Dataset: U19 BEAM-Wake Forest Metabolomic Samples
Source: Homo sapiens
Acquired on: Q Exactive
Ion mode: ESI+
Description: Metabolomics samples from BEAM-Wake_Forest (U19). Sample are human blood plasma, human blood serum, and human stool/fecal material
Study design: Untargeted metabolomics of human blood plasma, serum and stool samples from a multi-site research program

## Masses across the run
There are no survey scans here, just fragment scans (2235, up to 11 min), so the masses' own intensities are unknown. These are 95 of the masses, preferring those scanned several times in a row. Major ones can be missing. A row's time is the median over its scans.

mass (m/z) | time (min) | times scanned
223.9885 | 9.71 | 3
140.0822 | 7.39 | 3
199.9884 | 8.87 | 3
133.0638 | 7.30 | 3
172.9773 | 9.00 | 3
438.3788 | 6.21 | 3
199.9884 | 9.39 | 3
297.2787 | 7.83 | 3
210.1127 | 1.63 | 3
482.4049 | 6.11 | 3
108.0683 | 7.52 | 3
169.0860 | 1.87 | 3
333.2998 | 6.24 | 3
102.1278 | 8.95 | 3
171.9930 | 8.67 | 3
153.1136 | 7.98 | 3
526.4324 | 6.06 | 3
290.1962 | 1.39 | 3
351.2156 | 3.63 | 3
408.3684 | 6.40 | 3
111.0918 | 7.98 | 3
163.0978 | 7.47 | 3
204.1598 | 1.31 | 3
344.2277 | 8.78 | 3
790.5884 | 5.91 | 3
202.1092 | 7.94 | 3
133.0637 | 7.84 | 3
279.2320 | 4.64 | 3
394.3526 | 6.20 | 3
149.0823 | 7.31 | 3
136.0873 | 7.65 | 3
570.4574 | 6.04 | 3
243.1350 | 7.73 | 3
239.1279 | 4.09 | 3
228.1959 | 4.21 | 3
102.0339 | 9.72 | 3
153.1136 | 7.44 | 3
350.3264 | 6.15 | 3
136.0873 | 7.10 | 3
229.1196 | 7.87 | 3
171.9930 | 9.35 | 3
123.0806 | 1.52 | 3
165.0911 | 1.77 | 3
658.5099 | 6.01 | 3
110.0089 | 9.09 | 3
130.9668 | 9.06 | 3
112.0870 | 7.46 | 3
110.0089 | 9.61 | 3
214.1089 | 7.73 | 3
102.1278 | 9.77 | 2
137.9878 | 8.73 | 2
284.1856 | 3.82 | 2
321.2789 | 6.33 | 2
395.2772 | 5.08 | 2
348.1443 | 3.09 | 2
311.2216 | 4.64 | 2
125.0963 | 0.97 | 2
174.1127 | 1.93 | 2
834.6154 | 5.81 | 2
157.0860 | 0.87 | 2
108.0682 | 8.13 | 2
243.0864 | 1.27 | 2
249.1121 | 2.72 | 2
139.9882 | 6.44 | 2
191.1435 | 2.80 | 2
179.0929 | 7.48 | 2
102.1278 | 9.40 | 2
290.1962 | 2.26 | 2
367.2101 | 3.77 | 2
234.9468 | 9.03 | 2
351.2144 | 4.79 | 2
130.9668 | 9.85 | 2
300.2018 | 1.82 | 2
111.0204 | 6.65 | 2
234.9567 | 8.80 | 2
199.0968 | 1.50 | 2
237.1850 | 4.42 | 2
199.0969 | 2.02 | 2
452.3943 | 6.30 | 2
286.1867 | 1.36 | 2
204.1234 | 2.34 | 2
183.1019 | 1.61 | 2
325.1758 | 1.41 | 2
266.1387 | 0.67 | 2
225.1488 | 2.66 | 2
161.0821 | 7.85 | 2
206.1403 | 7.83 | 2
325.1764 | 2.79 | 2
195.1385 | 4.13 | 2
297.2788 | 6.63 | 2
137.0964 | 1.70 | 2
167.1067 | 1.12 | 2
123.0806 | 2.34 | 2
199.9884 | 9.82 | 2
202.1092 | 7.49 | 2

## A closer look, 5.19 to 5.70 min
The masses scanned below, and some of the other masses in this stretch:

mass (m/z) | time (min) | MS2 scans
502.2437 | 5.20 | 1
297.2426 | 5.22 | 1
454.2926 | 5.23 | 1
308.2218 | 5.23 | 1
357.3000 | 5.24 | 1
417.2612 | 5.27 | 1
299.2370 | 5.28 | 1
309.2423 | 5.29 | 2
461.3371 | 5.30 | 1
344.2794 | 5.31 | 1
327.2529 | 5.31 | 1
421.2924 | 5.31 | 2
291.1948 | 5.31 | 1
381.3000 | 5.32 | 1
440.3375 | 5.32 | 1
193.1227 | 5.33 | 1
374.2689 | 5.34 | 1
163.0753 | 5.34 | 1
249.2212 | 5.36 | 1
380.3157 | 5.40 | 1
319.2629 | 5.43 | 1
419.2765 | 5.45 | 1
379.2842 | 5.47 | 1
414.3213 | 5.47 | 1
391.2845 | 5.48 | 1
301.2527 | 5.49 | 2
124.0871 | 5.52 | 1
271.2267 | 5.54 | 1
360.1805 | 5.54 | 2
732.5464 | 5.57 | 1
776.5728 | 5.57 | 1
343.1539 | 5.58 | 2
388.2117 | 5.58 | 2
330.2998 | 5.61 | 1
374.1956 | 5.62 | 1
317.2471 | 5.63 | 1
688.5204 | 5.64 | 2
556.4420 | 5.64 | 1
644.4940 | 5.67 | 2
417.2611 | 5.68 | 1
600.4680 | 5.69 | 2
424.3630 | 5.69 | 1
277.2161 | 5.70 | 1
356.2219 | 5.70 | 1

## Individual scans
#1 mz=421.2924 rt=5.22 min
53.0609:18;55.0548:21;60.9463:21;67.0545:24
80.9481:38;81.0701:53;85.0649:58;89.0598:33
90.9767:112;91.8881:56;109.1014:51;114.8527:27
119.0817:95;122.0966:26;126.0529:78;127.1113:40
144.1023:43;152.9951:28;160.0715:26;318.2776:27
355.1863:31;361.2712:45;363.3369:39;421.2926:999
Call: Precursor loses C2H4O2 to 361.2712. Small ions: 144.1023 C7H14NO2+, 122.0966 C8H12N+, 119.0817 C4H11N2O2+, 109.1014 C8H13+, 89.0598 C4H9O2+, 85.0649 C5H9O+, 81.0701 C6H9+, 67.0545 C5H7+. Possible markers: 89.0598 (polyethylene glycol unit). No formula scored well. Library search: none.

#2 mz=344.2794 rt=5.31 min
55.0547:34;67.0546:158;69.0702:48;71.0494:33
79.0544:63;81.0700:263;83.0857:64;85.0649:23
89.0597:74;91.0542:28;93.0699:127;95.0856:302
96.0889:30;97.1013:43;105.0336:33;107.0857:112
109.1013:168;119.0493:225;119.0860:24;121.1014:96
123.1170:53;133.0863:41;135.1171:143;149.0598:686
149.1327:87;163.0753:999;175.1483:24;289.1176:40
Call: The ion is C19H38NO4+. Confidence 0.99.
Peaks:
m/z 67.0546 C5H7+
m/z 69.0702 C5H9+
m/z 79.0544 C6H7+
m/z 81.0700 C6H9+
m/z 83.0857 C6H11+
m/z 93.0699 C7H9+
m/z 95.0856 C7H11+
m/z 97.1013 C7H13+
m/z 107.0857 C8H11+
m/z 109.1013 C8H13+
m/z 119.0493 C8H7O+
m/z 121.1014 C9H13+
m/z 123.1170 C9H15+
m/z 135.1171 C10H15+
m/z 149.0598 C9H9O2+
m/z 149.1327 C11H17+
m/z 163.0753 C10H11O2+

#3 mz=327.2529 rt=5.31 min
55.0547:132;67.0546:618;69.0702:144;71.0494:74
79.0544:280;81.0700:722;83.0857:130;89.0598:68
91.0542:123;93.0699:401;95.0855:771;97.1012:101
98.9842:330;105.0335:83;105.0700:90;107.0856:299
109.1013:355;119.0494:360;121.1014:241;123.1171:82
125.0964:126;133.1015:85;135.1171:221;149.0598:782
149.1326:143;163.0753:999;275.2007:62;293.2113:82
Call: The ion is C19H35O4+. Confidence 1.00.
Peaks:
m/z 55.0547 C4H7+
m/z 67.0546 C5H7+
m/z 69.0702 C5H9+
m/z 71.0494 C4H7O+
m/z 79.0544 C6H7+
m/z 81.0700 C6H9+
m/z 83.0857 C6H11+
m/z 91.0542 C7H7+
m/z 93.0699 C7H9+
m/z 95.0855 C7H11+
m/z 97.1012 C7H13+
m/z 105.0335 C7H5O+
m/z 105.0700 C8H9+
m/z 107.0856 C8H11+
m/z 109.1013 C8H13+
m/z 119.0494 C8H7O+
m/z 121.1014 C9H13+
m/z 123.1171 C9H15+
m/z 125.0964 C8H13O+
m/z 133.1015 C10H13+
m/z 135.1171 C10H15+
m/z 149.0598 C9H9O2+
m/z 149.1326 C11H17+
m/z 163.0753 C10H11O2+
m/z 275.2007 C18H27O2+
m/z 293.2113 C18H29O3+

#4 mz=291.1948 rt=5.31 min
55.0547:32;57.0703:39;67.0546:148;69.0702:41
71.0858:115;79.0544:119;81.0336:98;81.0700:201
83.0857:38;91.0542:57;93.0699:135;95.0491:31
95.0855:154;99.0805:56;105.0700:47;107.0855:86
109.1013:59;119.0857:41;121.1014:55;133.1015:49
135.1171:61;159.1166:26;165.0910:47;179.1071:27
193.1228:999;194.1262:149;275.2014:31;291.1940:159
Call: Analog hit: FA 18:3;O | [M+H-H2O]+ | delta +13.9793 | +O -H2. That gives C18H27O3+. The formula is firmer than the structure.
Peaks:
m/z 55.0547 C4H7+
m/z 57.0703 C4H9+
m/z 67.0546 C5H7+
m/z 69.0702 C5H9+
m/z 71.0858 C5H11+
m/z 79.0544 C6H7+
m/z 81.0336 C5H5O+
m/z 81.0700 C6H9+
m/z 83.0857 C6H11+
m/z 91.0542 C7H7+
m/z 93.0699 C7H9+
m/z 95.0491 C6H7O+
m/z 95.0855 C7H11+
m/z 99.0805 C6H11O+
m/z 105.0700 C8H9+
m/z 107.0855 C8H11+
m/z 109.1013 C8H13+
m/z 119.0857 C9H11+
m/z 121.1014 C9H13+
m/z 133.1015 C10H13+
m/z 135.1171 C10H15+
m/z 159.1166 C12H15+
m/z 165.0910 C10H13O2+
m/z 179.1071 C11H15O2+
m/z 193.1228 C12H17O2+ (C6H10O lost)
m/z 291.1940 C18H27O3+ (precursor)

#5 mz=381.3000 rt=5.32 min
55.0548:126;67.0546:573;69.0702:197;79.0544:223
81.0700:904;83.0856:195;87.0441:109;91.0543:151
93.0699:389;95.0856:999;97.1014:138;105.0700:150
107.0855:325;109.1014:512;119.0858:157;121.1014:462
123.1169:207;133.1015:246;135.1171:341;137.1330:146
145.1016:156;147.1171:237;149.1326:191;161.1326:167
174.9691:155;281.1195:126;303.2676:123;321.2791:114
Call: The ion is C23H41O4+. Confidence 1.00.
Peaks:
m/z 55.0548 C4H7+
m/z 67.0546 C5H7+
m/z 69.0702 C5H9+
m/z 79.0544 C6H7+
m/z 81.0700 C6H9+
m/z 83.0856 C6H11+
m/z 87.0441 C4H7O2+
m/z 91.0543 C7H7+
m/z 93.0699 C7H9+
m/z 95.0856 C7H11+
m/z 97.1014 C7H13+
m/z 105.0700 C8H9+
m/z 107.0855 C8H11+
m/z 109.1014 C8H13+
m/z 119.0858 C9H11+
m/z 121.1014 C9H13+
m/z 123.1169 C9H15+
m/z 133.1015 C10H13+
m/z 135.1171 C10H15+
m/z 137.1330 C10H17+
m/z 145.1016 C11H13+
m/z 147.1171 C11H15+
m/z 149.1326 C11H17+
m/z 161.1326 C12H17+
m/z 303.2676 C21H35O+ (C2H6O3 lost)
m/z 321.2791 C21H37O2+ (C2H4O2 lost)

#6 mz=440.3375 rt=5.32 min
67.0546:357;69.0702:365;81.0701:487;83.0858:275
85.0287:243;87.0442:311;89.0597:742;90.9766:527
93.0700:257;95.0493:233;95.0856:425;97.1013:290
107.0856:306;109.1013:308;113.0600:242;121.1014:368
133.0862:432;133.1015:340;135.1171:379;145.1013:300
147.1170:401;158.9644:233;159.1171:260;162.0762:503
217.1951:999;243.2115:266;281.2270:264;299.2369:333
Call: Tentative composition C25H46NO5+. Confidence 0.63.
Peaks:
m/z 67.0546 C5H7+
m/z 69.0702 C5H9+
m/z 81.0701 C6H9+
m/z 83.0858 C6H11+
m/z 85.0287 C4H5O2+
m/z 87.0442 C4H7O2+
m/z 93.0700 C7H9+
m/z 95.0493 C6H7O+
m/z 95.0856 C7H11+
m/z 97.1013 C7H13+
m/z 107.0856 C8H11+
m/z 109.1013 C8H13+
m/z 113.0600 C6H9O2+
m/z 121.1014 C9H13+
m/z 133.1015 C10H13+
m/z 135.1171 C10H15+
m/z 145.1013 C11H13+
m/z 147.1170 C11H15+
m/z 159.1171 C12H15+
m/z 162.0762 C6H12NO4+
m/z 217.1951 C16H25+

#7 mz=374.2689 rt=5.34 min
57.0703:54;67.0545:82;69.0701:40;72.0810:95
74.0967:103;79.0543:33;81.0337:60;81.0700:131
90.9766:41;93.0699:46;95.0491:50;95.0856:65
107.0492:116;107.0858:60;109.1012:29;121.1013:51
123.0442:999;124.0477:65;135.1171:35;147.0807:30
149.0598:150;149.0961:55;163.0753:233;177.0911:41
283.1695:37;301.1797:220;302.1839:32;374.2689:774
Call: Ion C23H36NO3+, likely [M+H]+ of C23H35NO3; structure open. Confidence 0.96. Likely class: Phenols.
Possible structures for C23H35NO3 [M+H]+ (probability):
CC(C)CNC(=O)C=CC=CCCCCCCCCc1ccc(O)c(O)c1 (in silico) 20%
other 80%
Peaks:
m/z 57.0703 C4H9+
m/z 67.0545 C5H7+
m/z 72.0810 C4H10N+
m/z 74.0967 C4H12N+
m/z 81.0337 C5H5O+
m/z 81.0700 C6H9+
m/z 93.0699 C7H9+
m/z 95.0491 C6H7O+
m/z 95.0856 C7H11+
m/z 107.0492 C7H7O+
m/z 107.0858 C8H11+
m/z 121.1013 C9H13+
m/z 123.0442 C7H7O2+
m/z 149.0598 C9H9O2+
m/z 149.0961 C10H13O+
m/z 163.0753 C10H11O2+
m/z 177.0911 C11H13O2+
m/z 301.1797 C19H25O3+ (C4H11N lost)
m/z 374.2689 C23H36NO3+ (precursor)

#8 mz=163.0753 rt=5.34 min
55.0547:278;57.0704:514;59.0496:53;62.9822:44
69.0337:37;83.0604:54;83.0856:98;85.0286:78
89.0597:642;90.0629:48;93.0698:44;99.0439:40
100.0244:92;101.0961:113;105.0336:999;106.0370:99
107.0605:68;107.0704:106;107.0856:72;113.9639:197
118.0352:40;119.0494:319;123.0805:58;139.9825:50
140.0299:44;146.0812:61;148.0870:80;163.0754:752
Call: The ion is C10H11O2+. Confidence 0.99.
Possible structures for C10H10O2 [M+H]+ (probability):
Benzoylacetone, CC(=O)CC(=O)c1ccccc1 15%
Allyl benzoate, C=CCOC(=O)c1ccccc1 4%
other 81%
Peaks:
m/z 55.0547 C4H7+
m/z 59.0496 C3H7O+
m/z 85.0286 C4H5O2+ (C6H6 lost)
m/z 93.0698 C7H9+ (C3H2O2 lost)
m/z 99.0439 C5H7O2+ (C5H4 lost)
m/z 105.0336 C7H5O+ (C3H6O lost)
m/z 107.0856 C8H11+ (C2O2 lost)
m/z 119.0494 C8H7O+ (C2H4O lost)
m/z 163.0754 C10H11O2+ (precursor)

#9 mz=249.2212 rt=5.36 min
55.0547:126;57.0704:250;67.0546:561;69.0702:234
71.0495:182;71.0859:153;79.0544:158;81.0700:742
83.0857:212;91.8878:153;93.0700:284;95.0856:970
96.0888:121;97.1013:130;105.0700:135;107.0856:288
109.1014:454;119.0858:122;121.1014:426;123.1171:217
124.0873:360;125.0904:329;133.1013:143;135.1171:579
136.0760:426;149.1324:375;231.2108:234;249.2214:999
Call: The ion is C17H29O+. Confidence 1.00.
Peaks:
m/z 55.0547 C4H7+
m/z 57.0704 C4H9+
m/z 67.0546 C5H7+
m/z 69.0702 C5H9+
m/z 71.0495 C4H7O+
m/z 71.0859 C5H11+
m/z 79.0544 C6H7+
m/z 81.0700 C6H9+
m/z 83.0857 C6H11+
m/z 93.0700 C7H9+
m/z 95.0856 C7H11+
m/z 97.1013 C7H13+
m/z 105.0700 C8H9+
m/z 107.0856 C8H11+
m/z 109.1014 C8H13+
m/z 119.0858 C9H11+
m/z 121.1014 C9H13+
m/z 123.1171 C9H15+
m/z 133.1013 C10H13+
m/z 135.1171 C10H15+
m/z 149.1324 C11H17+
m/z 231.2108 C17H27+ (H2O lost)
m/z 249.2214 C17H29O+ (precursor)

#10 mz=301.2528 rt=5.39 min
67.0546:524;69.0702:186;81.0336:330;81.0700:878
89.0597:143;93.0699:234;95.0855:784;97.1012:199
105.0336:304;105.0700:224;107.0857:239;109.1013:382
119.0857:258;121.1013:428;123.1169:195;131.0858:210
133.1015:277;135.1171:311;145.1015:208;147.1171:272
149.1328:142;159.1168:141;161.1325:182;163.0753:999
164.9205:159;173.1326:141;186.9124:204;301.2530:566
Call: The ion is C21H33O+. Confidence 0.99.
Peaks:
m/z 67.0546 C5H7+
m/z 69.0702 C5H9+
m/z 81.0336 C5H5O+
m/z 81.0700 C6H9+
m/z 93.0699 C7H9+
m/z 95.0855 C7H11+
m/z 97.1012 C7H13+
m/z 105.0336 C7H5O+
m/z 105.0700 C8H9+
m/z 107.0857 C8H11+
m/z 109.1013 C8H13+
m/z 119.0857 C9H11+
m/z 121.1013 C9H13+
m/z 123.1169 C9H15+
m/z 131.0858 C10H11+
m/z 133.1015 C10H13+
m/z 135.1171 C10H15+
m/z 145.1015 C11H13+
m/z 147.1171 C11H15+
m/z 149.1328 C11H17+
m/z 159.1168 C12H15+
m/z 161.1325 C12H17+
m/z 173.1326 C13H17+
m/z 301.2530 C21H33O+ (precursor)

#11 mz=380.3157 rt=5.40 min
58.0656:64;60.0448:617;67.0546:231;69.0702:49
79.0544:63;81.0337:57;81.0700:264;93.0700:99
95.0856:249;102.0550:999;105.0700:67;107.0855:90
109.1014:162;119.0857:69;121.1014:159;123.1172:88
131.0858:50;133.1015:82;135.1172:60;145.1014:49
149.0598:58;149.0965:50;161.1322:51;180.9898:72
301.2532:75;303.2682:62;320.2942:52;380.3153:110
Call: The ion is C23H42NO3+. Confidence 0.96.
Peaks:
m/z 58.0656 C3H8N+
m/z 60.0448 C2H6NO+
m/z 67.0546 C5H7+
m/z 69.0702 C5H9+
m/z 79.0544 C6H7+
m/z 81.0337 C5H5O+
m/z 81.0700 C6H9+
m/z 93.0700 C7H9+
m/z 95.0856 C7H11+
m/z 102.0550 C4H8NO2+
m/z 105.0700 C8H9+
m/z 107.0855 C8H11+
m/z 109.1014 C8H13+
m/z 119.0857 C9H11+
m/z 121.1014 C9H13+
m/z 123.1172 C9H15+
m/z 131.0858 C10H11+
m/z 133.1015 C10H13+
m/z 135.1172 C10H15+
m/z 145.1014 C11H13+
m/z 149.0598 C9H9O2+
m/z 149.0965 C10H13O+
m/z 161.1322 C12H17+
m/z 301.2532 C21H33O+
m/z 303.2682 C21H35O+ (C2H7NO2 lost)
m/z 320.2942 C21H38NO+ (C2H4O2 lost)
m/z 380.3153 C23H42NO3+ (precursor)

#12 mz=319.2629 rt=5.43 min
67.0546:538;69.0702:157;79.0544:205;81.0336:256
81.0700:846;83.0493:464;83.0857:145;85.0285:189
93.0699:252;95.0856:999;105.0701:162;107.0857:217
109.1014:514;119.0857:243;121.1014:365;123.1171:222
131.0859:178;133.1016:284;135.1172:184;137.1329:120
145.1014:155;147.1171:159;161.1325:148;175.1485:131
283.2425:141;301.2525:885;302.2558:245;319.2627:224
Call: The ion is C21H35O2+. Confidence 1.00.
Peaks:
m/z 67.0546 C5H7+
m/z 69.0702 C5H9+
m/z 79.0544 C6H7+
m/z 81.0336 C5H5O+
m/z 81.0700 C6H9+
m/z 83.0493 C5H7O+
m/z 83.0857 C6H11+
m/z 85.0285 C4H5O2+
m/z 93.0699 C7H9+
m/z 95.0856 C7H11+
m/z 105.0701 C8H9+
m/z 107.0857 C8H11+
m/z 109.1014 C8H13+
m/z 119.0857 C9H11+
m/z 121.1014 C9H13+
m/z 123.1171 C9H15+
m/z 131.0859 C10H11+
m/z 133.1016 C10H13+
m/z 135.1172 C10H15+
m/z 137.1329 C10H17+
m/z 145.1014 C11H13+
m/z 147.1171 C11H15+
m/z 161.1325 C12H17+
m/z 175.1485 C13H19+
m/z 283.2425 C21H31+ (2 H2O lost)
m/z 301.2525 C21H33O+ (H2O lost)
m/z 319.2627 C21H35O2+ (precursor)

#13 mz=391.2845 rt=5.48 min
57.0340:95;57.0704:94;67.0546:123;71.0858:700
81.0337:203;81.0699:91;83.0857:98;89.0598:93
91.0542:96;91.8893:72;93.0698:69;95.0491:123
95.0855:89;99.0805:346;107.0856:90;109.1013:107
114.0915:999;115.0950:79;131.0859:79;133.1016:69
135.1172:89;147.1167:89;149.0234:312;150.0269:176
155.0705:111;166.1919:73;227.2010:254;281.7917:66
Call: Ion C24H39O4+, likely [M+H]+ of C24H38O4; structure open. Confidence 0.78.
Peaks:
m/z 57.0340 C3H5O+
m/z 57.0704 C4H9+
m/z 67.0546 C5H7+
m/z 71.0858 C5H11+
m/z 81.0337 C5H5O+
m/z 81.0699 C6H9+
m/z 83.0857 C6H11+
m/z 91.0542 C7H7+
m/z 93.0698 C7H9+
m/z 95.0491 C6H7O+
m/z 95.0855 C7H11+
m/z 99.0805 C6H11O+
m/z 107.0856 C8H11+
m/z 109.1013 C8H13+
m/z 131.0859 C10H11+
m/z 133.1016 C10H13+
m/z 135.1172 C10H15+
m/z 147.1167 C11H15+
m/z 149.0234 C8H5O3+
m/z 155.0705 C8H11O3+
m/z 227.2010 C14H27O2+

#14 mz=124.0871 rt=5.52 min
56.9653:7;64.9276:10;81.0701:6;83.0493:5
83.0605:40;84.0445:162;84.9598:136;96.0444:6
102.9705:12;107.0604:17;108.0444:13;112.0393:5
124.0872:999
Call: Tentative composition C6H10N3+. This spectrum alone may not be enough to confirm it.

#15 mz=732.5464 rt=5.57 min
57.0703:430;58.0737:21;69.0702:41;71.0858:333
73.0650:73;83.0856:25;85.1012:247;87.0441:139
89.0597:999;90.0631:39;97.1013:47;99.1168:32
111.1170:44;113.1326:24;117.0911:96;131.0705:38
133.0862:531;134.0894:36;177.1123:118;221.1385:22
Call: Ion C36H78NO13+, likely [M+NH4]+ of C36H74O13; structure open. Confidence 0.92.
Possible structures for C36H74O13 [M+NH4]+ (probability):
CCCCCCCCCCCCOCCOCCOCCOCCOCCOCCOCCOCCOCCOCCOCCOCCO 46%
other 54%
Peaks:
m/z 57.0703 C4H9+
m/z 69.0702 C5H9+
m/z 71.0858 C5H11+
m/z 73.0650 C4H9O+
m/z 85.1012 C6H13+
m/z 87.0441 C4H7O2+
m/z 89.0597 C4H9O2+
m/z 97.1013 C7H13+
m/z 111.1170 C8H15+
m/z 117.0911 C6H13O2+
m/z 133.0862 C6H13O3+
m/z 177.1123 C8H17O4+

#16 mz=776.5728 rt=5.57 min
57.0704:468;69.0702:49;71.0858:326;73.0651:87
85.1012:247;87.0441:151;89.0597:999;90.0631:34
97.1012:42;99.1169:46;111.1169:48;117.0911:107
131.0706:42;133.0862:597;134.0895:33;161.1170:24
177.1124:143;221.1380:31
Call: Ion C38H82NO14+, likely [M+NH4]+ of C38H78O14; structure open. Confidence 0.93.
Possible structures for C38H78O14 [M+NH4]+ (probability):
CCCCCCCCCCCCOCCOCCOCCOCCOCCOCCOCCOCCOCCOCCOCCOCCOCCO 47%
other 53%
Peaks:
m/z 57.0704 C4H9+
m/z 69.0702 C5H9+
m/z 71.0858 C5H11+
m/z 73.0651 C4H9O+
m/z 85.1012 C6H13+
m/z 87.0441 C4H7O2+
m/z 89.0597 C4H9O2+
m/z 97.1012 C7H13+
m/z 99.1169 C7H15+
m/z 111.1169 C8H15+
m/z 117.0911 C6H13O2+
m/z 131.0706 C6H11O3+
m/z 133.0862 C6H13O3+
m/z 177.1124 C8H17O4+

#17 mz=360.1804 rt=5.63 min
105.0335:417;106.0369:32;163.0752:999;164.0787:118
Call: [M+NH4]+ of C20H22O5; best candidate, uncertain: Di(propylene glycol) dibenzoate, CC(COCC(C)OC(=O)c1ccccc1)OC(=O)c1ccccc1. Confidence 0.63.
Possible structures for C20H22O5 [M+NH4]+ (probability):
Di(propylene glycol) dibenzoate, CC(COCC(C)OC(=O)c1ccccc1)OC(=O)c1ccccc1 63%
2-(2-benzoyloxypropoxy)propyl benzoate, CC(COC(=O)c1ccccc1)OCC(C)OC(=O)c1ccccc1 14%
2-(1-benzoyloxypropan-2-yloxy)propyl benzoate, CC(COC(=O)c1ccccc1)OC(C)COC(=O)c1ccccc1 6%
3-(3-benzoyloxypropoxy)propyl benzoate, O=C(OCCCOCCCOC(=O)c1ccccc1)c1ccccc1 4%
other 13%
Peaks:
m/z 105.0335 C7H5O+
m/z 163.0752 C10H11O2+

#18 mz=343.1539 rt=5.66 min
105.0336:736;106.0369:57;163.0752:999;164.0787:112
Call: Elutes with scan 17, and the two masses fit one molecule, C20H22O5, as [M+NH4]+ there and [M+H]+ here. [M+H]+ of C20H22O5; best candidate, uncertain: Di(propylene glycol) dibenzoate, CC(COCC(C)OC(=O)c1ccccc1)OC(=O)c1ccccc1. Confidence 0.61.
Possible structures for C20H22O5 [M+H]+ (probability):
Di(propylene glycol) dibenzoate, CC(COCC(C)OC(=O)c1ccccc1)OC(=O)c1ccccc1 61%
2-(2-benzoyloxypropoxy)propyl benzoate, CC(COC(=O)c1ccccc1)OCC(C)OC(=O)c1ccccc1 11%
3-(3-benzoyloxypropoxy)propyl benzoate, O=C(OCCCOCCCOC(=O)c1ccccc1)c1ccccc1 10%
2-(1-benzoyloxypropan-2-yloxy)propyl benzoate, CC(COC(=O)c1ccccc1)OC(C)COC(=O)c1ccccc1 9%
other 9%
Peaks:
m/z 105.0336 C7H5O+
m/z 163.0752 C10H11O2+

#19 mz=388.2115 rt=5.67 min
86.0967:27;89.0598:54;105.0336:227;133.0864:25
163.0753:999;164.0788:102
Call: Tentative composition C22H30NO5+. Confidence 0.90.
Peaks:
m/z 105.0336 C7H5O+
m/z 163.0753 C10H11O2+

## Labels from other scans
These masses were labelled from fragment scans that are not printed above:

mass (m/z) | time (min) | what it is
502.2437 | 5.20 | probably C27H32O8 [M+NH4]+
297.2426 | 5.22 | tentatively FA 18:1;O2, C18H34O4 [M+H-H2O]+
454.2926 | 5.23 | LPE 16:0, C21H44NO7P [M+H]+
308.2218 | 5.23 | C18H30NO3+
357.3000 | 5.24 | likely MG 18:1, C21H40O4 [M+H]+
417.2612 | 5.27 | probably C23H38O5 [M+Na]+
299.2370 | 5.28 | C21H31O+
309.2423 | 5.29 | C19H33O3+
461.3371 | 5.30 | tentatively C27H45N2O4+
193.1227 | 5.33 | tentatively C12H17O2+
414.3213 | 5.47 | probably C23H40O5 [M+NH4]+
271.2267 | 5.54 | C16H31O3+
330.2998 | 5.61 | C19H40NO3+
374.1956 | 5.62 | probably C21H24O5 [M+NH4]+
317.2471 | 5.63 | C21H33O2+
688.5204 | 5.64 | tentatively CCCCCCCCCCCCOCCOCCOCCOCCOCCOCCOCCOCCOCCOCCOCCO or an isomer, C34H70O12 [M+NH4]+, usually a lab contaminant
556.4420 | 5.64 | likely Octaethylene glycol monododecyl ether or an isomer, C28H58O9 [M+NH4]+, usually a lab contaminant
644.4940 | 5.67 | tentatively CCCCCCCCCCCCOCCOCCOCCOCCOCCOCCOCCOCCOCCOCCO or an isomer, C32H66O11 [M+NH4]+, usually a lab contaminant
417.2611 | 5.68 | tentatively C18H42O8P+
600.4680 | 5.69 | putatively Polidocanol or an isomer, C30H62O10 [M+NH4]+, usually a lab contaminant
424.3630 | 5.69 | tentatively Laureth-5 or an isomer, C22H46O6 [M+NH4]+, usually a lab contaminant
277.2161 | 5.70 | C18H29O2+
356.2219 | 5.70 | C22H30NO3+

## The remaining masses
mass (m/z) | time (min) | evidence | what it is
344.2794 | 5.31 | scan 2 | C19H38NO4+
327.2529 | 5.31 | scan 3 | C19H35O4+
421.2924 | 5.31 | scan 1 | unknown
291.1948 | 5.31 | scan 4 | C18H27O3+
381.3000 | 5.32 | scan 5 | C23H41O4+
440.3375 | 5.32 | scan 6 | tentatively C25H46NO5+
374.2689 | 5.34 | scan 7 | probably C23H35NO3 [M+H]+
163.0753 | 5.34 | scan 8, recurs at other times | C10H11O2+ (perhaps background, or a peak's tail)
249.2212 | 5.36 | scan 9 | C17H29O+
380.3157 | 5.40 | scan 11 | C23H42NO3+
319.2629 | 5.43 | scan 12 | C21H35O2+
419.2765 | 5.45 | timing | probably [M+Na]+ of the molecule that gives 414.3213 (C23H40O5)
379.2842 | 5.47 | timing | probably [M+H-H2O]+ of the molecule that gives 414.3213 (C23H40O5)
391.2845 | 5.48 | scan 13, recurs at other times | probably C24H38O4 [M+H]+ (perhaps background, or a peak's tail)
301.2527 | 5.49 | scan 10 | C21H33O+
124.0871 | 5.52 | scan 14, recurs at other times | tentatively C6H10N3+ (perhaps background, or a peak's tail)
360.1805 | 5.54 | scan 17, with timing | probably [M+NH4]+ of the molecule that gives 343.1539 (tentatively Di(propylene glycol) dibenzoate), usually a lab contaminant
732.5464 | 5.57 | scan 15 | probably C36H74O13 [M+NH4]+
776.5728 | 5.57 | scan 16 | probably C38H78O14 [M+NH4]+
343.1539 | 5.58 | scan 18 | tentatively Di(propylene glycol) dibenzoate, C20H22O5 [M+H]+, usually a lab contaminant
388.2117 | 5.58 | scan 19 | tentatively C22H30NO5+

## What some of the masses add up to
- At 5.47 min, 3 masses probably come from one molecule, C23H40O5: 414.3213 [M+NH4]+, 419.2765 [M+Na]+ and 379.2842 [M+H-H2O]+.
- At 5.58 min, 2 masses probably come from one molecule, tentatively Di(propylene glycol) dibenzoate (C20H22O5), usually a lab contaminant: 343.1539 [M+H]+ and 360.1805 [M+NH4]+.